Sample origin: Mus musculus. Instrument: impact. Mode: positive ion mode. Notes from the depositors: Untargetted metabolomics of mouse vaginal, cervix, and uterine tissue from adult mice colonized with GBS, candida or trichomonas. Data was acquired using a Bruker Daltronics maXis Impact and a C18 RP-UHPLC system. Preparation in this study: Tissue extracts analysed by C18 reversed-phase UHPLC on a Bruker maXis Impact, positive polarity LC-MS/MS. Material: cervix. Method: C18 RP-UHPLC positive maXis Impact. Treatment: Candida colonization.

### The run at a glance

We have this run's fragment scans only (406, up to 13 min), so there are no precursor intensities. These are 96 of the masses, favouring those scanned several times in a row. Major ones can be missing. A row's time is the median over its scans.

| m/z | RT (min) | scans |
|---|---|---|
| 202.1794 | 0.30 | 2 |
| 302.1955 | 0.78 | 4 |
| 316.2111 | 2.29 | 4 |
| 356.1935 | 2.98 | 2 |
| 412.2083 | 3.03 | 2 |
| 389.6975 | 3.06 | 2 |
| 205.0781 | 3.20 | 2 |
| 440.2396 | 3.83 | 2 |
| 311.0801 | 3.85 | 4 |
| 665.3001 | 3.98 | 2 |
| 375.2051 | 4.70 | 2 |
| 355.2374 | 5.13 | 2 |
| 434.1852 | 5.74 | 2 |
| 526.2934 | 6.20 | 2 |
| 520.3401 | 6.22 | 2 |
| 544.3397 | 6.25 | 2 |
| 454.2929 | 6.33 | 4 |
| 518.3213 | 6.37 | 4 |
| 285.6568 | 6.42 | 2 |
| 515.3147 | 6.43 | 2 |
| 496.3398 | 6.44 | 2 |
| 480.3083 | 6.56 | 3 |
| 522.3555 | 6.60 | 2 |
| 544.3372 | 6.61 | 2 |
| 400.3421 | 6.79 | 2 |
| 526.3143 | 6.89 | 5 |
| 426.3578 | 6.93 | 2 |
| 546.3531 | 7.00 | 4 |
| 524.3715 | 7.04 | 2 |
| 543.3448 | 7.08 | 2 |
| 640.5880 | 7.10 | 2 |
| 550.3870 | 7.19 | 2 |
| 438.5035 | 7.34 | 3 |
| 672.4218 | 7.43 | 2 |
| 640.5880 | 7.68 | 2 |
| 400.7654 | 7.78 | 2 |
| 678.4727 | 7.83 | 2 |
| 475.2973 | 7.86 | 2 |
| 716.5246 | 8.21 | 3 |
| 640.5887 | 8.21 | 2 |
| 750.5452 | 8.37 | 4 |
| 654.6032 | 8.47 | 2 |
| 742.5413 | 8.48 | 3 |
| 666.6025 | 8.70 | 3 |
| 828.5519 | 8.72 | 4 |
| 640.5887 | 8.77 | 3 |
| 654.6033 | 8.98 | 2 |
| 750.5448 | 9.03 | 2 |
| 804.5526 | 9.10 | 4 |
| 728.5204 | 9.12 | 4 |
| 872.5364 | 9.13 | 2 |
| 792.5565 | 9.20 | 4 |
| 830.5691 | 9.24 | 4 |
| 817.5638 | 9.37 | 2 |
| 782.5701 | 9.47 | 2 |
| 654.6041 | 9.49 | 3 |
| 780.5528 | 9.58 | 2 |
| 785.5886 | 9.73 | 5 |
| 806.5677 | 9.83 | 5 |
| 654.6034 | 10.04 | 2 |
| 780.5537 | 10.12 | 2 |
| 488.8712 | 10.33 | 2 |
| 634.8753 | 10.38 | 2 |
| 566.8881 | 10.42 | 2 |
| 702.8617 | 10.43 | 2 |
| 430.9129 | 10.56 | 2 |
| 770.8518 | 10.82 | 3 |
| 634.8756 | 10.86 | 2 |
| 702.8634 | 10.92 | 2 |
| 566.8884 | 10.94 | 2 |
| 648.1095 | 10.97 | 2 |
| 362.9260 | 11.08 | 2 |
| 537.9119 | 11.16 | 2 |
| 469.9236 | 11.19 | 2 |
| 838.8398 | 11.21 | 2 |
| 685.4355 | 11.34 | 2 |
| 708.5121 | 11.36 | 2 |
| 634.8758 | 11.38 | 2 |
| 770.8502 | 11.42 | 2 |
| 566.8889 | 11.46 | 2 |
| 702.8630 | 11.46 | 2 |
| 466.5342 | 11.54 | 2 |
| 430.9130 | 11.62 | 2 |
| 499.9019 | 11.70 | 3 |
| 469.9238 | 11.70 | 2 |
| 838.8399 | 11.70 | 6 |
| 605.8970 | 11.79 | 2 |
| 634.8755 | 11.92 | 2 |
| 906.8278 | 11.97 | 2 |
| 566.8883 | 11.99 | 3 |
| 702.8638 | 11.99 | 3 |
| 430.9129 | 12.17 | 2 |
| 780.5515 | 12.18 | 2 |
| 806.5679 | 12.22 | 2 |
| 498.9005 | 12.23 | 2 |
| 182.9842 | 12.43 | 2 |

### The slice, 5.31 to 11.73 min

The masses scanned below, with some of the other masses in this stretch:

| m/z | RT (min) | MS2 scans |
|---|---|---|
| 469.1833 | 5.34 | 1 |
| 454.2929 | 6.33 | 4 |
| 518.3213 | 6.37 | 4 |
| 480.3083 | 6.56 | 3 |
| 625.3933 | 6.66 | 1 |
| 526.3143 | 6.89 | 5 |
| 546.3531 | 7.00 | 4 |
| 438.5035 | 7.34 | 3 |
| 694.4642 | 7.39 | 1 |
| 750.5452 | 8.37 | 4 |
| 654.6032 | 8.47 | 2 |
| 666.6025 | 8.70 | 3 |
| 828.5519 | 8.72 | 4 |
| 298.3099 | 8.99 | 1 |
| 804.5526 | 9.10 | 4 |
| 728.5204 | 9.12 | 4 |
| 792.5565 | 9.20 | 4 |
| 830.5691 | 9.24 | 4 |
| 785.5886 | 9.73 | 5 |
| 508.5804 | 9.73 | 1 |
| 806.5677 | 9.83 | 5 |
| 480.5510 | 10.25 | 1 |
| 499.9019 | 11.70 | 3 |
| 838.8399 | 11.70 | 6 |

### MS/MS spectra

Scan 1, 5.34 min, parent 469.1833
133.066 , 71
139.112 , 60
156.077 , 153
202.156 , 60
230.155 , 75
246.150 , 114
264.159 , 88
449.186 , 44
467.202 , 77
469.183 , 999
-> Ion formula probably C25H24F3N4O2+. This scan alone may not settle the call.
Possible structures for C25H23F3N4O2 [M+H]+ (probability):
- 10% Cc1cc(CC(=O)N2CCC(n3c(=O)[nH]c4cccc(C(F)(F)F)c43)CC2)cc2cccnc12
- 5% Cc1cc2ncccc2cc1CC(=O)N1CCC(n2c(=O)[nH]c3cccc(C(F)(F)F)c32)CC1
- 4% Cc1ccc2cc(CC(=O)N3CCC(n4c(=O)[nH]c5cccc(C(F)(F)F)c54)CC3)ccc2n1
- 81% other
Peaks:
- 139.112 C9H15O+
- 156.077 C6H10N3O2+
- 264.159 C13H20N4O2+•
- 469.183 C25H24F3N4O2+ (precursor)

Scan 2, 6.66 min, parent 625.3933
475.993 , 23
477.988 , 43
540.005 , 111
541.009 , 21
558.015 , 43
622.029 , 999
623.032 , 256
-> Ion formula probably C34H57O10+. The call may need more than this one scan. Much of the strong signal is not assigned to this ion.

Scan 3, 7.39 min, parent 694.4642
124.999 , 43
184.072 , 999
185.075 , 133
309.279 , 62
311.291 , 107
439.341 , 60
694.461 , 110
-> Likely the lipid PC 27:1;O2 (C35H68NO10P, [M+H]+).
Peaks:
- 124.999 C2H6O4P+
- 309.279 C20H37O2+
- 439.341 C26H47O5+
- 694.461 C35H69NO10P+ (precursor)

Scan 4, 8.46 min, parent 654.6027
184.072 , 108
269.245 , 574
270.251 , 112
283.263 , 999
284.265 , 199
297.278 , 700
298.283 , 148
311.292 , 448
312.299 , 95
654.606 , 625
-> Ion formula probably C40H80NO5+. Likely class: Fatty Acyls. This scan alone may not settle the call.
Peaks:
- 283.263 C18H35O2+
- 297.278 C19H37O2+
- 654.606 C40H80NO5+ (precursor)

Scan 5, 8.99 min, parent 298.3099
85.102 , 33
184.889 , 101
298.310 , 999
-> Ion formula probably C19H40NO+.

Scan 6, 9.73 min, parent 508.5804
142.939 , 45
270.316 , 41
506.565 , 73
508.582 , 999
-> Ion formula probably C35H74N+.

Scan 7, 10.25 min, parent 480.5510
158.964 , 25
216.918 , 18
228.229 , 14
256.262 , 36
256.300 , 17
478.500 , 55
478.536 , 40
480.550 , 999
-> Ion formula probably C33H70N+.

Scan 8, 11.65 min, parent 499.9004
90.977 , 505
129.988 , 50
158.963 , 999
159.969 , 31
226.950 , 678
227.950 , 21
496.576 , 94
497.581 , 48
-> Reads as inorganic or metal-containing ion.

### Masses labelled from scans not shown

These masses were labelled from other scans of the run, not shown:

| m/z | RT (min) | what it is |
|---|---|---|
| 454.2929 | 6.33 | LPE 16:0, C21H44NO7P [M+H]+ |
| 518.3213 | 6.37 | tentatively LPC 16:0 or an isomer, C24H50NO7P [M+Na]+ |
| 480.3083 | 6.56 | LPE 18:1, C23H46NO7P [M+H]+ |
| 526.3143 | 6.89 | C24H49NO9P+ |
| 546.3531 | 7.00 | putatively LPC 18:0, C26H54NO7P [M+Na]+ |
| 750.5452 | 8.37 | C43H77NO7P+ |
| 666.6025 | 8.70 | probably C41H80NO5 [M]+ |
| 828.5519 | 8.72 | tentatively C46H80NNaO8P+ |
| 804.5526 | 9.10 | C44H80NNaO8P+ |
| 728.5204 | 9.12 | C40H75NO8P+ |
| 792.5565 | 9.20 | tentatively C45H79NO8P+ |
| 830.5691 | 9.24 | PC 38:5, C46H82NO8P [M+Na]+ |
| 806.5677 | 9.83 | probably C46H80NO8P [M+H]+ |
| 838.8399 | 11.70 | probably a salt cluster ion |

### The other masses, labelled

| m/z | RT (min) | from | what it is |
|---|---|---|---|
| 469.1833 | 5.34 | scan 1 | tentatively C25H24F3N4O2+ |
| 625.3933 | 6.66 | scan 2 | tentatively C34H57O10+ (the spectrum may be mixed) |
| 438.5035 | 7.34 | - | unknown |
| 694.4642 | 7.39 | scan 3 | likely PC 27:1;O2, C35H68NO10P [M+H]+ |
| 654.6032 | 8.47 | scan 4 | tentatively C40H80NO5+ |
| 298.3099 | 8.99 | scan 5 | tentatively C19H40NO+ |
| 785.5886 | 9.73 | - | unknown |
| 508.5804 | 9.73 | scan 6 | tentatively C35H74N+ |
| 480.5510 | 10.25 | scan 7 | tentatively C33H70N+ |
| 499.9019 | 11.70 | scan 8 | probably an inorganic or metal-containing ion |